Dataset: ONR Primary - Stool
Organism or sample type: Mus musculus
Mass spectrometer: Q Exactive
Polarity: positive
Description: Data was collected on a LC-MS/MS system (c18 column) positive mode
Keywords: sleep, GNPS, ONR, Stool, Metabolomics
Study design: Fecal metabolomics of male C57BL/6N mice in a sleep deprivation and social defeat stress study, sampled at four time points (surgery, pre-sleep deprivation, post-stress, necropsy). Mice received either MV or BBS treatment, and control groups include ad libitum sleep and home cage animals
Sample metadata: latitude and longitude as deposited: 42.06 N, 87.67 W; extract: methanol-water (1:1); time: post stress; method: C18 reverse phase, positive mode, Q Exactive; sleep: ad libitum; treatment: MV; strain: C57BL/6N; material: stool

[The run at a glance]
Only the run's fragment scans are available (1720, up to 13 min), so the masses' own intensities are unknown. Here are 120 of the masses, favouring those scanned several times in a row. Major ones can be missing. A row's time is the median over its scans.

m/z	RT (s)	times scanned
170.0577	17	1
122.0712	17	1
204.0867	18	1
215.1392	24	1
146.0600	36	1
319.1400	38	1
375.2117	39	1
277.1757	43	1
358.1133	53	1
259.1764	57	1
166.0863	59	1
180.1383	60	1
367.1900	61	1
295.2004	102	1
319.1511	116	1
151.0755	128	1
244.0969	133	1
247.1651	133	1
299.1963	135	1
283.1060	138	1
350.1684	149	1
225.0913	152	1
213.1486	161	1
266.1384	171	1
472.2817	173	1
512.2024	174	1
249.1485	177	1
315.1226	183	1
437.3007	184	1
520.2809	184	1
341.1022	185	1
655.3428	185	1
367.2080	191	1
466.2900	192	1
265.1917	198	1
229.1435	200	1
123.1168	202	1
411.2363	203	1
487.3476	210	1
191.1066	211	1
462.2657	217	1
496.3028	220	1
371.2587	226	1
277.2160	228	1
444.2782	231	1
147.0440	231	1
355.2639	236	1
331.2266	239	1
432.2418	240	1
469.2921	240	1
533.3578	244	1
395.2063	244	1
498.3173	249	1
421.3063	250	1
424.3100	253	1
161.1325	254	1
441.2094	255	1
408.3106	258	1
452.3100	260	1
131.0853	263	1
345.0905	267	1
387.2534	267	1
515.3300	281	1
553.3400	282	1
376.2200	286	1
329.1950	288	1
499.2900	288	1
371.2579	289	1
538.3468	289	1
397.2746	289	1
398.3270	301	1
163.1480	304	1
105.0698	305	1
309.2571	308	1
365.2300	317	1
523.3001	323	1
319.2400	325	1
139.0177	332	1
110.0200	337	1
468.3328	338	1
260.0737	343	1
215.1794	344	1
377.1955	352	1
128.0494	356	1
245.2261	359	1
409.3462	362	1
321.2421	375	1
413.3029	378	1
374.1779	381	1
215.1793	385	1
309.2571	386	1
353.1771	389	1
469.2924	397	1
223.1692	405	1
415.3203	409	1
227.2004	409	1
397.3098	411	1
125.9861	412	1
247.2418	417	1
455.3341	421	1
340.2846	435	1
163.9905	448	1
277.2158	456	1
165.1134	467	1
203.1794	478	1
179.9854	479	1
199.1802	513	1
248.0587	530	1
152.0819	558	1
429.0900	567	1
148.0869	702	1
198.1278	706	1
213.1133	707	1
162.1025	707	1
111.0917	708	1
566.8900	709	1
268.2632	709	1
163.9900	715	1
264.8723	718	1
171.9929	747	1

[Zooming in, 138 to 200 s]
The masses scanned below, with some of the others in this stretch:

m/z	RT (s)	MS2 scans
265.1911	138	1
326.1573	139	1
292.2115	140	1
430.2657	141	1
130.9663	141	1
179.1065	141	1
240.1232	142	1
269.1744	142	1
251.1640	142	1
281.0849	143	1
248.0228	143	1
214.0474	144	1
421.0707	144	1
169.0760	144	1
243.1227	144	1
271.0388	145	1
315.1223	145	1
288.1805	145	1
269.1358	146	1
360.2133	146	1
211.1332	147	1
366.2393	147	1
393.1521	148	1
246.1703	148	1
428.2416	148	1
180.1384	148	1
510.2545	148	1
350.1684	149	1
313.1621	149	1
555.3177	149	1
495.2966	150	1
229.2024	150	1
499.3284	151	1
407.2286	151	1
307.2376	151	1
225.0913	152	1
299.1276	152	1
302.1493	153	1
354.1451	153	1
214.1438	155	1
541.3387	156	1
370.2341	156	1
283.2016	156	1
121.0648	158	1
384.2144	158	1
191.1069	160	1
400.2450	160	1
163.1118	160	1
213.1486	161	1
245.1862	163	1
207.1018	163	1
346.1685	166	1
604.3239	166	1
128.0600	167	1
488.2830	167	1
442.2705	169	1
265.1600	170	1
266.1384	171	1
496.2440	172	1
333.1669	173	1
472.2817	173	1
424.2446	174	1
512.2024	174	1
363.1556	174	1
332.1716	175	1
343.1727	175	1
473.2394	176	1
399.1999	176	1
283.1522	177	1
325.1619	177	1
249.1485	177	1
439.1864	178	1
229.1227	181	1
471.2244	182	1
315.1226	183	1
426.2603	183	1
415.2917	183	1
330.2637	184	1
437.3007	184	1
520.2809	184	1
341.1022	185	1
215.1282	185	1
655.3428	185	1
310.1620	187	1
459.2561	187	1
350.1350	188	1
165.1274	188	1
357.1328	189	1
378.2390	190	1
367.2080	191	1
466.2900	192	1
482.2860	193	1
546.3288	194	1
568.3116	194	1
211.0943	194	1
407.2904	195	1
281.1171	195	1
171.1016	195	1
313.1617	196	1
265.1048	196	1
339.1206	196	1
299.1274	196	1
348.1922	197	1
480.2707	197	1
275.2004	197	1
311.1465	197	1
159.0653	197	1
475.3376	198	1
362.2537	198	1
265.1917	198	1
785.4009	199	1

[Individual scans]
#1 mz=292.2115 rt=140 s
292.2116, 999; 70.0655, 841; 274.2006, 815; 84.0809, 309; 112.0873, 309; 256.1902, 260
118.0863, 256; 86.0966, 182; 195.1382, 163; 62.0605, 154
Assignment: Likely formula C14H29NO5 ([M+H]+, ion C14H30NO5+).
Peak formulas, by exact mass:
  62.0605: C2H8NO+
  70.0655: C4H8N+
  84.0809: C5H10N+
  86.0966: C5H12N+
  118.0863: C5H12NO2+
  195.1382: C12H19O2+
  256.1902: C14H26NO3+ (2 H2O lost)
  274.2006: C14H28NO4+ (H2O lost)
  292.2116: precursor

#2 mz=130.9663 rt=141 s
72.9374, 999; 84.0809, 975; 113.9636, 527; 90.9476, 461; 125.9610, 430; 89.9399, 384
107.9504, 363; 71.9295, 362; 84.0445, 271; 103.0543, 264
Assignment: Reads as inorganic or metal-containing ion.

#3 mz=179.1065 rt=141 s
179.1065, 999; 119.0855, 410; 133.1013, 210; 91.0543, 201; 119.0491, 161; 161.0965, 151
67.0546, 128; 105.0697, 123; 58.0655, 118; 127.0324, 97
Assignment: Ion formula C11H15O2+; adduct and structure open.
Peak formulas, by exact mass:
  67.0546: C5H7+
  91.0543: C7H7+ (C4H8O2 lost)
  105.0697: C8H9+ (C3H6O2 lost)
  119.0491: C8H7O+ (C3H8O lost)
  119.0855: C9H11+ (C2H4O2 lost)
  133.1013: C10H13+ (CH2O2 lost)
  161.0965: C11H13O+ (H2O lost)
  179.1065: precursor

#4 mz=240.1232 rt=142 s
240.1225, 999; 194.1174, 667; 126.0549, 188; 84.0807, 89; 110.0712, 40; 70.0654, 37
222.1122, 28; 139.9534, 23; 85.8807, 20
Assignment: Likely formula C12H17NO4 ([M+H]+, ion C12H18NO4+).
Peak formulas, by exact mass:
  70.0654: C4H8N+
  84.0807: C5H10N+
  126.0549: C6H8NO2+
  194.1174: C11H16NO2+ (CH2O2 lost)
  222.1122: C12H16NO3+ (H2O lost)
  240.1225: precursor

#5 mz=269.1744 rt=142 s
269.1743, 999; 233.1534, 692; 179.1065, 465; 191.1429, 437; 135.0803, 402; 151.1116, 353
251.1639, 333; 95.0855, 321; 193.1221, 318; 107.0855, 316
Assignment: Likely formula C15H24O4 ([M+H]+, ion C15H25O4+).
Candidates for C15H24O4 [M+H]+, with the chance of each:
  Deoxydihydro-artemisinin, CC1CCC2C(C)C(O)OC3OC4(C)CCC1C32O4 8%
  CC1CCC2C(C)COC3OC4(C)CCC1C32OO4 3%
  not listed 89%
Peak formulas, by exact mass:
  95.0855: C7H11+
  107.0855: C8H11+
  135.0803: C9H11O+
  151.1116: C10H15O+
  179.1065: C11H15O2+ (C4H10O2 lost)
  191.1429: C13H19O+ (C2H6O3 lost)
  193.1221: C12H17O2+ (C3H8O2 lost)
  233.1534: C15H21O2+ (2 H2O lost)
  251.1639: C15H23O3+ (H2O lost)
  269.1743: precursor

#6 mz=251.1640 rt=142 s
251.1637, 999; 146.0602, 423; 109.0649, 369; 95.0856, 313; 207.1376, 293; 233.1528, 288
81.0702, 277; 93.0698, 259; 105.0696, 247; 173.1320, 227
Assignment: Elutes with scan 5, and the two masses fit one molecule, C15H24O4, as [M+H]+ there and [M+H-H2O]+ here. From this scan alone: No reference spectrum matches. Formula: undetermined. Mass differences fit H2O to 233.1528. Low-mass fragments fit 173.1320 C13H17+, 109.0649 C7H9O+, 105.0696 C8H9+, 95.0856 C7H11+, 93.0698 C7H9+, 81.0702 C6H9+.

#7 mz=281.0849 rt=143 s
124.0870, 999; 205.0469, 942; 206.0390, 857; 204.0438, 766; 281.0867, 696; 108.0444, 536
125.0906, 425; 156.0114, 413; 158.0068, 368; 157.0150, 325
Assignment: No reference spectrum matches. Formula: undetermined.

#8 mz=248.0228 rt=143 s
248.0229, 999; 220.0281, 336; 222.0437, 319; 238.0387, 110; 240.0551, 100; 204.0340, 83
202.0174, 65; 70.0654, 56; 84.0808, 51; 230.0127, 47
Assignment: Likely calcium adduct ion: CaC10H10NO4+.

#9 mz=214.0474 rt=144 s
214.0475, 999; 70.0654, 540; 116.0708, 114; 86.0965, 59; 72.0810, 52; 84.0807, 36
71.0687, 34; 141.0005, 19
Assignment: Ion formula C10H9NNaO3+; adduct and structure open. Another ion of the same compound would help confirm this.

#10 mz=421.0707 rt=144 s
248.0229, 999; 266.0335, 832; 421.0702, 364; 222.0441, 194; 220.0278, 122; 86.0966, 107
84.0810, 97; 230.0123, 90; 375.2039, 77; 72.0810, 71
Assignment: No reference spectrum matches. Tentative formulas, best first: C18H17N2O8S+, score 0.27. Low-mass fragments fit 86.0966 C5H12N+, 84.0810 C5H10N+, 72.0810 C4H10N+.

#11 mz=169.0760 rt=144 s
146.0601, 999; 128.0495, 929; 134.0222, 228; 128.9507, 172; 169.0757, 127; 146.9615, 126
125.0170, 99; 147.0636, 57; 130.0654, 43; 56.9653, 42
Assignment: Likely calcium adduct ion: CaC5H13N4+.

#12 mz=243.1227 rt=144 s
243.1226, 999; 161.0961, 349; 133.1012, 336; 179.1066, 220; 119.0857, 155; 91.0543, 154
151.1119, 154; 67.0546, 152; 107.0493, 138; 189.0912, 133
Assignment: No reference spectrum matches. Formula: undetermined. Mass differences fit 3 H2O to 189.0912, CH2O2 + H2O to 179.1066. Low-mass fragments fit 151.1119 C10H15O+, 133.1012 C10H13+, 119.0857 C9H11+, 107.0493 C7H7O+, 91.0543 C7H7+, 67.0546 C5H7+. Commonly read as 91.0543 (benzyl or tropylium), though other structures fit.

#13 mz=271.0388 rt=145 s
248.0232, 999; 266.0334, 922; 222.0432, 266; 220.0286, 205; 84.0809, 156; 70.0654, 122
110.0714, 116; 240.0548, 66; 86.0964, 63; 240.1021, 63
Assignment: Reads as metal adduct ion.

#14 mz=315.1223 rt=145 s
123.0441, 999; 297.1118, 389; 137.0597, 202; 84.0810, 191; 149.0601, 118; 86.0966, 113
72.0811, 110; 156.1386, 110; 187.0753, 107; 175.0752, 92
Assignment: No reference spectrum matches. Formula: undetermined. Mass differences fit H2O to 297.1118. Low-mass fragments fit 156.1386 C9H18NO+, 123.0441 C7H7O2+, 86.0966 C5H12N+, 84.0810 C5H10N+, 72.0811 C4H10N+. Commonly read as 84.0810 (lysine or pipecolate immonium), though other structures fit.

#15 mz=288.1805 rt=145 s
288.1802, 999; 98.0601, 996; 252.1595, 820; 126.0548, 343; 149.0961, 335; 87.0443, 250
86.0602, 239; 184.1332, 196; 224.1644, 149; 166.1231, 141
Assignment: Likely formula C14H25NO5 ([M+H]+, ion C14H26NO5+).
Peak formulas, by exact mass:
  86.0602: C4H8NO+
  87.0443: C4H7O2+
  98.0601: C5H8NO+
  126.0548: C6H8NO2+
  149.0961: C10H13O+
  166.1231: C10H16NO+
  184.1332: C10H18NO2+
  224.1644: C13H22NO2+ (CH2O2 + H2O lost)
  252.1595: C14H22NO3+ (2 H2O lost)
  288.1802: precursor

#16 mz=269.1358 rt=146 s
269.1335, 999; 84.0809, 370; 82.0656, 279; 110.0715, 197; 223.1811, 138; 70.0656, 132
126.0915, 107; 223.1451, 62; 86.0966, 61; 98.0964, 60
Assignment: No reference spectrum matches. Formula: undetermined. Low-mass fragments fit 126.0915 C7H12NO+, 98.0964 C6H12N+, 86.0966 C5H12N+, 84.0809 C5H10N+, 82.0656 C5H8N+, 70.0656 C4H8N+. Commonly read as 86.0966 (leucine or isoleucine immonium), 84.0809 (lysine or pipecolate immonium), 70.0656 (proline immonium), though other structures fit.

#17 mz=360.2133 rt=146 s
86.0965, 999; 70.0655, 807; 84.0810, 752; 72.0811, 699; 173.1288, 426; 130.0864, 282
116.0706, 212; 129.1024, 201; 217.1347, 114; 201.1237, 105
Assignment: Likely formula C16H29N3O6 ([M+H]+, ion C16H30N3O6+).
Candidates for C16H29N3O6 [M+H]+, with the chance of each:
  Ile-Asp-Ile, CCC(C)C(N)C(=O)NC(CC(=O)O)C(=O)NC(C(=O)O)C(C)CC 11%
  Leu-Asp-Leu, CC(C)CC(N)C(=O)NC(CC(=O)O)C(=O)NC(CC(C)C)C(=O)O 8%
  Leu-Asp-Ile, CCC(C)C(NC(=O)C(CC(=O)O)NC(=O)C(N)CC(C)C)C(=O)O 7%
  Ile-Asp-Leu, CCC(C)C(N)C(=O)NC(CC(=O)O)C(=O)NC(CC(C)C)C(=O)O 6%
  not listed 68%
Peak formulas, by exact mass:
  70.0655: C4H8N+
  72.0811: C4H10N+
  84.0810: C5H10N+
  86.0965: C5H12N+
  116.0706: C5H10NO2+
  129.1024: C6H13N2O+
  130.0864: C6H12NO2+
  173.1288: C8H17N2O2+
  201.1237: C9H17N2O3+
  217.1347: C13H17N2O+

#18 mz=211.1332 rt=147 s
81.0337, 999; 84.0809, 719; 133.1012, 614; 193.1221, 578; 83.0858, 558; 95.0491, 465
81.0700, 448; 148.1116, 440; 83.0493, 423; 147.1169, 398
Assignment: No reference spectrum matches. Formula: undetermined. Mass differences fit H2O to 193.1221, CH2O2 + H2O to 147.1169. Low-mass fragments fit 148.1116 C10H14N+, 147.1169 C11H15+, 133.1012 C10H13+, 83.0858 C6H11+, 83.0493 C5H7O+, 81.0700 C6H9+, 81.0337 C5H5O+.

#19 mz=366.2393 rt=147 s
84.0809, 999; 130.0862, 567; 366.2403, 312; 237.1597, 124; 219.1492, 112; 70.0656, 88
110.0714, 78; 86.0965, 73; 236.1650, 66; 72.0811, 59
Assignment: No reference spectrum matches. Tentative formulas, best first: C19H32N3O4+, score 0.22. Low-mass fragments fit 130.0862 C6H12NO2+, 86.0965 C5H12N+, 84.0809 C5H10N+, 72.0811 C4H10N+, 70.0656 C4H8N+. Commonly read as 84.0809 (lysine or pipecolate immonium), though other structures fit.

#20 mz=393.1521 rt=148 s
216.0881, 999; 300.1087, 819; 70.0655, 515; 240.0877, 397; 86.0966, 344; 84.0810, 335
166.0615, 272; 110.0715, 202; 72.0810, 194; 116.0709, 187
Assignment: [M+H]+ of C16H20N6O6; best candidate, uncertain: COC(=O)NC(C(=O)OC)C(O)Cc1c(C)nc2n(C)c3nc[nH]c3c(=O)n12.
Candidates for C16H20N6O6 [M+H]+, with the chance of each:
  COC(=O)NC(C(=O)OC)C(O)Cc1c(C)nc2n(C)c3nc[nH]c3c(=O)n12 51%
  not listed 49%
Peak formulas, by exact mass:
  70.0655: C4H8N+
  72.0810: C4H10N+
  84.0810: C5H10N+
  86.0966: C5H12N+
  110.0715: C5H8N3+
  116.0709: C5H10NO2+
  166.0615: C7H8N3O2+
  216.0881: C10H10N5O+
  300.1087: C14H14N5O3+ (C2H7NO3 lost)

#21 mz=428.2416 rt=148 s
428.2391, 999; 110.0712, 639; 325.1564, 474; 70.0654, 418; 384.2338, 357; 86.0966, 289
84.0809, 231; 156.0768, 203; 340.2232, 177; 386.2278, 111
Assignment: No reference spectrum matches. Formula: undetermined. Low-mass fragments fit 110.0712 C5H8N3+, 86.0966 C5H12N+, 84.0809 C5H10N+, 70.0654 C4H8N+. Commonly read as 110.0712 (histidine immonium), 86.0966 (leucine or isoleucine immonium), 84.0809 (lysine or pipecolate immonium), though other structures fit.

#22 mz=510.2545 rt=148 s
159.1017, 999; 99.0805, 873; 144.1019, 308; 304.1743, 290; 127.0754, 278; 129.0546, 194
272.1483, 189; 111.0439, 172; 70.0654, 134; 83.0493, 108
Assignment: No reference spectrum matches. Tentative formulas, best first: C22H40NO12+, score 0.88. If C22H40NO12+: peaks explained: 304.1743 C14H26NO6+, 272.1483 C13H22NO5+, 159.1017 C8H15O3+, 129.0546 C6H9O3+, 127.0754 C7H11O2+, 111.0439 C6H7O2+, 99.0805 C6H11O+, 83.0493 C5H7O+.

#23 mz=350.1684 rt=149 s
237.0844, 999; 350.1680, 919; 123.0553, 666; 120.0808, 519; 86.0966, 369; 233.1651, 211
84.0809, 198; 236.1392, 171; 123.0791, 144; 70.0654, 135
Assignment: Likely formula C15H25N3O5 ([M+Na]+, ion C15H25N3NaO5+).
Peak formulas, by exact mass:
  70.0654: C4H8N+
  84.0809: C5H10N+
  86.0966: C5H12N+
  120.0808: C8H10N+
  123.0553: C6H7N2O+
  123.0791: C6H9N3+•
  233.1651: C14H21N2O+
  236.1392: C12H18N3O2+
  237.0844: C9H14N2NaO4+
  350.1680: precursor

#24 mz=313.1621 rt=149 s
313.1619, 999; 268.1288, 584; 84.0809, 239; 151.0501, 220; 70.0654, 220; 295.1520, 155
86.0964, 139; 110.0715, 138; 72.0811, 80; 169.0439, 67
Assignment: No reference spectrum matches. Formula: undetermined. Mass differences fit H2O to 295.1520. Low-mass fragments fit 86.0964 C5H12N+, 84.0809 C5H10N+, 72.0811 C4H10N+, 70.0654 C4H8N+. Commonly read as 86.0964 (leucine or isoleucine immonium), 84.0809 (lysine or pipecolate immonium), 70.0654 (proline immonium), though other structures fit.

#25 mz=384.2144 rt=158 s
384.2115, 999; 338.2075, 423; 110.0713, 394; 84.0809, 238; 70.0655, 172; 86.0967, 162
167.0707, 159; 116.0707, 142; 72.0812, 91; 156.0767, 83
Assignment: Likely formula C18H29N3O6 ([M+H]+, ion C18H30N3O6+).
Peak formulas, by exact mass:
  70.0655: C4H8N+
  72.0812: C4H10N+
  84.0809: C5H10N+
  86.0967: C5H12N+
  110.0713: C5H8N3+
  116.0707: C5H10NO2+
  156.0767: C6H10N3O2+
  167.0707: C9H11O3+
  338.2075: C17H28N3O4+ (CH2O2 lost)
  384.2115: precursor

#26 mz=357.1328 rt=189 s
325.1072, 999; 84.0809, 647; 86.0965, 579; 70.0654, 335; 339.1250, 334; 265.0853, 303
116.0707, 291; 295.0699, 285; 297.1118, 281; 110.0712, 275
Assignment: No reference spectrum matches. Formula: undetermined. Mass differences fit CH4O to 325.1072, C2H4O2 to 297.1118. Low-mass fragments fit 116.0707 C5H10NO2+, 110.0712 C5H8N3+, 86.0965 C5H12N+, 84.0809 C5H10N+, 70.0654 C4H8N+. Commonly read as 110.0712 (histidine immonium), 86.0965 (leucine or isoleucine immonium), 84.0809 (lysine or pipecolate immonium), though other structures fit.

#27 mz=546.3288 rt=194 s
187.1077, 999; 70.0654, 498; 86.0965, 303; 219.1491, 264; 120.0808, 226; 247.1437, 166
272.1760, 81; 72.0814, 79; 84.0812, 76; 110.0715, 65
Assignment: Likely formula C28H43N5O6 ([M+H]+, ion C28H44N5O6+).
Peak formulas, by exact mass:
  70.0654: C4H8N+
  72.0814: C4H10N+
  84.0812: C5H10N+
  86.0965: C5H12N+
  110.0715: C5H8N3+
  120.0808: C8H10N+
  187.1077: C8H15N2O3+
  219.1491: C13H19N2O+
  247.1437: C14H19N2O2+
  272.1760: C16H22N3O+

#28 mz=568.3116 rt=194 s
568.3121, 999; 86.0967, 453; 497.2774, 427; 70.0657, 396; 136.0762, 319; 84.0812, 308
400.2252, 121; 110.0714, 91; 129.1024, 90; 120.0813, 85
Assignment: Comes out with scan 27, and the two masses fit one molecule, C28H43N5O6, as [M+H]+ there and [M+Na]+ here. The ion is then C28H43N5NaO6+.
Peak formulas, by exact mass:
  70.0657: C4H8N+
  84.0812: C5H10N+
  86.0967: C5H12N+
  110.0714: C5H8N3+
  120.0813: C8H10N+
  129.1024: C6H13N2O+
  136.0762: C8H10NO+
  497.2774: C27H37N4O5+
  568.3121: precursor

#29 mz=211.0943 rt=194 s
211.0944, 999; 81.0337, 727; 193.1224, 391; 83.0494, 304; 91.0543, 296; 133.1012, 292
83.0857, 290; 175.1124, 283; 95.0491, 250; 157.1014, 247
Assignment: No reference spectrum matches. Formula: undetermined. Low-mass fragments fit 83.0857 C6H11+, 83.0494 C5H7O+.

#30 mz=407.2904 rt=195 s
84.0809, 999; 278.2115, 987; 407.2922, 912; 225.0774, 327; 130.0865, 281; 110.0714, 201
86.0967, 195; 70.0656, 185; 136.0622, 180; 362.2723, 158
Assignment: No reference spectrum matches. Tentative formulas, best first: C23H39N2O4+, score 0.59. If right, neutral C23H38N2O4, [M+H]+. If C23H39N2O4+: peaks explained: 278.2115 C17H28NO2+, 130.0865 C6H12NO2+, 86.0967 C5H12N+, 84.0809 C5H10N+, 70.0656 C4H8N+.

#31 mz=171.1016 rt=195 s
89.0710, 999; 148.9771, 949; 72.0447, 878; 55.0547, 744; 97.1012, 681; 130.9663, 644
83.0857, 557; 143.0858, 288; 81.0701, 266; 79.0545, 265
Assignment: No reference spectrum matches. Formula: undetermined. Mass differences fit C2H2O3 to 97.1012. Low-mass fragments fit 97.1012 C7H13+, 83.0857 C6H11+, 81.0701 C6H9+, 79.0545 C6H7+, 55.0547 C4H7+.

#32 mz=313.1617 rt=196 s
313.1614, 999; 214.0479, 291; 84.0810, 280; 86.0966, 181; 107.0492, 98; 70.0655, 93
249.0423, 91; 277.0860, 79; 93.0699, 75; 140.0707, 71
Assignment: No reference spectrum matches. Formula: undetermined. Low-mass fragments fit 140.0707 C7H10NO2+, 107.0492 C7H7O+, 93.0699 C7H9+, 86.0966 C5H12N+, 84.0810 C5H10N+, 70.0655 C4H8N+. Commonly read as 86.0966 (leucine or isoleucine immonium), 84.0810 (lysine or pipecolate immonium), 70.0655 (proline immonium), though other structures fit.

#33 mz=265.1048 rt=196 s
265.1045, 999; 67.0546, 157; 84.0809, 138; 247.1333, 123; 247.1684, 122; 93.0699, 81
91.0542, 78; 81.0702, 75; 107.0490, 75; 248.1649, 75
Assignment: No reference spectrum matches. Formula: undetermined. Low-mass fragments fit 93.0699 C7H9+, 91.0542 C7H7+, 84.0809 C5H10N+, 81.0702 C6H9+, 67.0546 C5H7+. Commonly read as 91.0542 (benzyl or tropylium), 84.0809 (lysine or pipecolate immonium), though other structures fit.

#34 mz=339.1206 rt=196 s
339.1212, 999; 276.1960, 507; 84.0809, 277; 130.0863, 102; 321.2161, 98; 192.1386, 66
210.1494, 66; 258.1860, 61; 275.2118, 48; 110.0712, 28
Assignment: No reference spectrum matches. Formula: undetermined. Low-mass fragments fit 130.0863 C6H12NO2+, 110.0712 C5H8N3+, 84.0809 C5H10N+. Commonly read as 84.0809 (lysine or pipecolate immonium), though other structures fit.

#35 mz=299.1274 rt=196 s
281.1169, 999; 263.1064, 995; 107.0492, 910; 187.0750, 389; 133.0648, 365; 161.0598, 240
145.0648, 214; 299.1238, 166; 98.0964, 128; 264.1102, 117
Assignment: Likely Enterolactone, O=C1OCC(Cc2cccc(O)c2)C1Cc1cccc(O)c1 (C18H18O4, [M+H]+).
Candidates for C18H18O4 [M+H]+, with the chance of each:
  Enterolactone, O=C1OCC(Cc2cccc(O)c2)C1Cc1cccc(O)c1 86%
  not listed 14%
Peak formulas, by exact mass:
  107.0492: C7H7O+ (piece *Cc1cccc(O)c1)
  133.0648: C9H9O+
  145.0648: C10H9O+
  161.0598: C10H9O2+
  187.0750: C12H11O2+
  263.1064: C18H15O2+ (2 H2O lost)
  281.1169: C18H17O3+ (H2O lost)

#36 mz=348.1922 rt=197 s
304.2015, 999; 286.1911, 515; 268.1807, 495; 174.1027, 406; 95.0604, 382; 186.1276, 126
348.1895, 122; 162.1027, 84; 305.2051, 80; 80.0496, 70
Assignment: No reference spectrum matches. Tentative formulas, best first: C18H26N3O4+, score 0.66. If right, neutral C18H25N3O4, [M+H]+. If C18H26N3O4+: fragments: 304.2015 C17H26N3O2+, 286.1911 C17H24N3O+, 268.1807 C17H22N3+, 186.1276 C13H16N+, 174.1027 C10H12N3+, 162.1027 C9H12N3+, 95.0604 C5H7N2+, 80.0496 C5H6N+. Mass differences fit CO2 to 304.2015.

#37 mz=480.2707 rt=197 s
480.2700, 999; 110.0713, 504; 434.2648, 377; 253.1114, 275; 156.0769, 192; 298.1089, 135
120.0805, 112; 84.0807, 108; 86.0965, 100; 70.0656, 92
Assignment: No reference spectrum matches. Formula: undetermined. Mass differences fit CH2O2 to 434.2648. Low-mass fragments fit 120.0805 C8H10N+, 110.0713 C5H8N3+, 86.0965 C5H12N+, 84.0807 C5H10N+, 70.0656 C4H8N+. Commonly read as 120.0805 (phenylalanine immonium), 110.0713 (histidine immonium), 86.0965 (leucine or isoleucine immonium), though other structures fit.

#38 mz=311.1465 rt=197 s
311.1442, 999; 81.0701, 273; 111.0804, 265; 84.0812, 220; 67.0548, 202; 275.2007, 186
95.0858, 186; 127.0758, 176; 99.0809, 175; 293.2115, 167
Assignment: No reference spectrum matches. Formula: undetermined. Low-mass fragments fit 127.0758 C7H11O2+, 111.0804 C7H11O+, 99.0809 C6H11O+, 95.0858 C7H11+, 84.0812 C5H10N+, 81.0701 C6H9+, 67.0548 C5H7+. Commonly read as 84.0812 (lysine or pipecolate immonium), though other structures fit.

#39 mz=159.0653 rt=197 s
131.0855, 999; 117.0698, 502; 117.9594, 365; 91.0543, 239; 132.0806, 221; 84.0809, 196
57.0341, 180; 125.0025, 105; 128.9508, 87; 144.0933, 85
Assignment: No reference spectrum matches. Formula: undetermined. Low-mass fragments fit 91.0543 C7H7+, 57.0341 C3H5O+. Commonly read as 91.0543 (benzyl or tropylium), though other structures fit.

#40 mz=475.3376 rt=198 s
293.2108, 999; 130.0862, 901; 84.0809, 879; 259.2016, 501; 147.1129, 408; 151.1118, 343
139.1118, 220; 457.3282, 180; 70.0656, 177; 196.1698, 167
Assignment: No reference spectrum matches. Tentative formulas, best first: C24H47N2O7+, score 0.64; C25H43N6O3+, score 0.09. If right, neutral C24H46N2O7, [M+H]+. If C24H47N2O7+: fragment formulas: 457.3282 C24H45N2O6+, 259.2016 C13H27N2O3+, 196.1698 C12H22NO+, 151.1118 C10H15O+, 147.1129 C6H15N2O2+, 139.1118 C9H15O+, 130.0862 C6H12NO2+, 84.0809 C5H10N+, 70.0656 C4H8N+. Mass differences fit H2O to 457.3282.

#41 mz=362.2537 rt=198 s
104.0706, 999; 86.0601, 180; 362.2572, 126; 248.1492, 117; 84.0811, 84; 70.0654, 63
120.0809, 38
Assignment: Best ion formula, uncertain: C18H36NO6+. This spectrum alone may not be enough to confirm it.
Peak formulas, by exact mass:
  248.1492: C11H22NO5+
  362.2572: precursor

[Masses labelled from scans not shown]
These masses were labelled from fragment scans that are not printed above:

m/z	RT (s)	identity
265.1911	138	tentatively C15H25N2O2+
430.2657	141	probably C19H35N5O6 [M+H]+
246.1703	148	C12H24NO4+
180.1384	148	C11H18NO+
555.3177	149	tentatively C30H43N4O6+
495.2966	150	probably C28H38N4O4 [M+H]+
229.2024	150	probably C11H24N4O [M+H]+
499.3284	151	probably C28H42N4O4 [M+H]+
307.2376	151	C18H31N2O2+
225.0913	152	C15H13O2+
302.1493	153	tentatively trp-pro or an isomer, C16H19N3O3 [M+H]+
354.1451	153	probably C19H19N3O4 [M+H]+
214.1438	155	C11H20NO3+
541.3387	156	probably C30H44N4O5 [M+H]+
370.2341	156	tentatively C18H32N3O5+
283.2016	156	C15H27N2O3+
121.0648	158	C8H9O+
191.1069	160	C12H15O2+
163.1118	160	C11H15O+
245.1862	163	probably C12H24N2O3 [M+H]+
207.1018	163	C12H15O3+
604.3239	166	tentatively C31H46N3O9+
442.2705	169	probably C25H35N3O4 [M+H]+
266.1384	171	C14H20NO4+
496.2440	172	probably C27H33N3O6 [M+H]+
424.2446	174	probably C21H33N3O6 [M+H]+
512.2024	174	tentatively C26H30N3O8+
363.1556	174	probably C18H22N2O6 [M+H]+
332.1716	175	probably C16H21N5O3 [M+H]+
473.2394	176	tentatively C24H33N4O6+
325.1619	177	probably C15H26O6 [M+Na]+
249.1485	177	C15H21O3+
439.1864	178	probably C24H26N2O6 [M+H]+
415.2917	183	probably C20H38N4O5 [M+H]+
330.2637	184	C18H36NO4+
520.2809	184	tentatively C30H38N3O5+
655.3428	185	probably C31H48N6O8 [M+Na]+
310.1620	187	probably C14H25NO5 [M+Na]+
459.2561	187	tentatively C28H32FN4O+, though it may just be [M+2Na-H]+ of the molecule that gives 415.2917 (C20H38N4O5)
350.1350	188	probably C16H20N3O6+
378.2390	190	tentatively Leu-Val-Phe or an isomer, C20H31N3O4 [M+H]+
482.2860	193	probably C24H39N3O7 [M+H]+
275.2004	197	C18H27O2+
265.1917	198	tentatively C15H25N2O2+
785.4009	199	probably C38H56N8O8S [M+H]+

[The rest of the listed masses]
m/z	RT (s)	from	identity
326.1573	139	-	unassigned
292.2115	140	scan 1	probably C14H29NO5 [M+H]+
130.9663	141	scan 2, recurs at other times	probably an inorganic or metal-containing ion (perhaps background, or a peak's tail)
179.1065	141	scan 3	C11H15O2+
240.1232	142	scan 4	probably C12H17NO4 [M+H]+
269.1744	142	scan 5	probably C15H24O4 [M+H]+
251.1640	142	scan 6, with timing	probably [M+H-H2O]+ of the molecule that gives 269.1744 (C15H24O4)
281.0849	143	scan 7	unassigned
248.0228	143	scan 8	probably a calcium adduct ion
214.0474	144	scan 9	probably C10H9NNaO3+
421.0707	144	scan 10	unassigned
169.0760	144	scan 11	probably a calcium adduct ion
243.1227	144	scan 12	unassigned
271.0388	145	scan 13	probably a metal adduct ion
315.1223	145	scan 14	unassigned
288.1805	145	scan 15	probably C14H25NO5 [M+H]+
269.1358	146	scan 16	unassigned
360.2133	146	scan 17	probably C16H29N3O6 [M+H]+
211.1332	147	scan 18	unassigned
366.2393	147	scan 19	unassigned
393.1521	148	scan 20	tentatively COC(=O)NC(C(=O)OC)C(O)Cc1c(C)nc2n(C)c3nc[nH]c3c(=O)n12, C16H20N6O6 [M+H]+
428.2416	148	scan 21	unassigned
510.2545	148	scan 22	unassigned
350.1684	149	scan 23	probably C15H25N3O5 [M+Na]+
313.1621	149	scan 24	unassigned
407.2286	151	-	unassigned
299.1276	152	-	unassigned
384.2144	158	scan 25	probably C18H29N3O6 [M+H]+
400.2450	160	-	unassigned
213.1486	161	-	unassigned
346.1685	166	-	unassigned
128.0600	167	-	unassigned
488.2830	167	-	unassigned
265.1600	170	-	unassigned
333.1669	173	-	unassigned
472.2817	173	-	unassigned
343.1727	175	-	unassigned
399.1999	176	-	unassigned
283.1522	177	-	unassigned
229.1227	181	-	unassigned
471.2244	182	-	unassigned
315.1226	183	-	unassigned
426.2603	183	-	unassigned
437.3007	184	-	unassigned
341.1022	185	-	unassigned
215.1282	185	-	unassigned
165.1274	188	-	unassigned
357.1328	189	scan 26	unassigned
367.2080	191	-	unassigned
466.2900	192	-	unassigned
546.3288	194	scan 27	probably C28H43N5O6 [M+H]+
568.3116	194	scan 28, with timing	probably [M+Na]+ of the molecule that gives 546.3288 (C28H43N5O6)
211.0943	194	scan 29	unassigned
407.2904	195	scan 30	unassigned
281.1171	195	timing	probably [M+H-H2O]+ of the molecule that gives 299.1274 (likely Enterolactone)
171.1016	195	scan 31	unassigned
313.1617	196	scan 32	unassigned
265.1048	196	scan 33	unassigned
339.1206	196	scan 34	unassigned
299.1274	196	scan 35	likely Enterolactone, C18H18O4 [M+H]+
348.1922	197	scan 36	unassigned
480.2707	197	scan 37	unassigned
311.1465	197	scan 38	unassigned
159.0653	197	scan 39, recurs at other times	unassigned (perhaps background, or a peak's tail)
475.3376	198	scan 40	unassigned
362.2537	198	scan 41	tentatively C18H36NO6+

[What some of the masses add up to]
- At 142 s, 2 masses probably come from one molecule, C15H24O4: 269.1744 [M+H]+ and 251.1640 [M+H-H2O]+.
- At 194 s, 2 masses probably come from one molecule, C28H43N5O6: 546.3288 [M+H]+ and 568.3116 [M+Na]+.
- At 196 s, 2 masses probably come from one molecule, likely Enterolactone (C18H18O4): 299.1274 [M+H]+ and 281.1171 [M+H-H2O]+.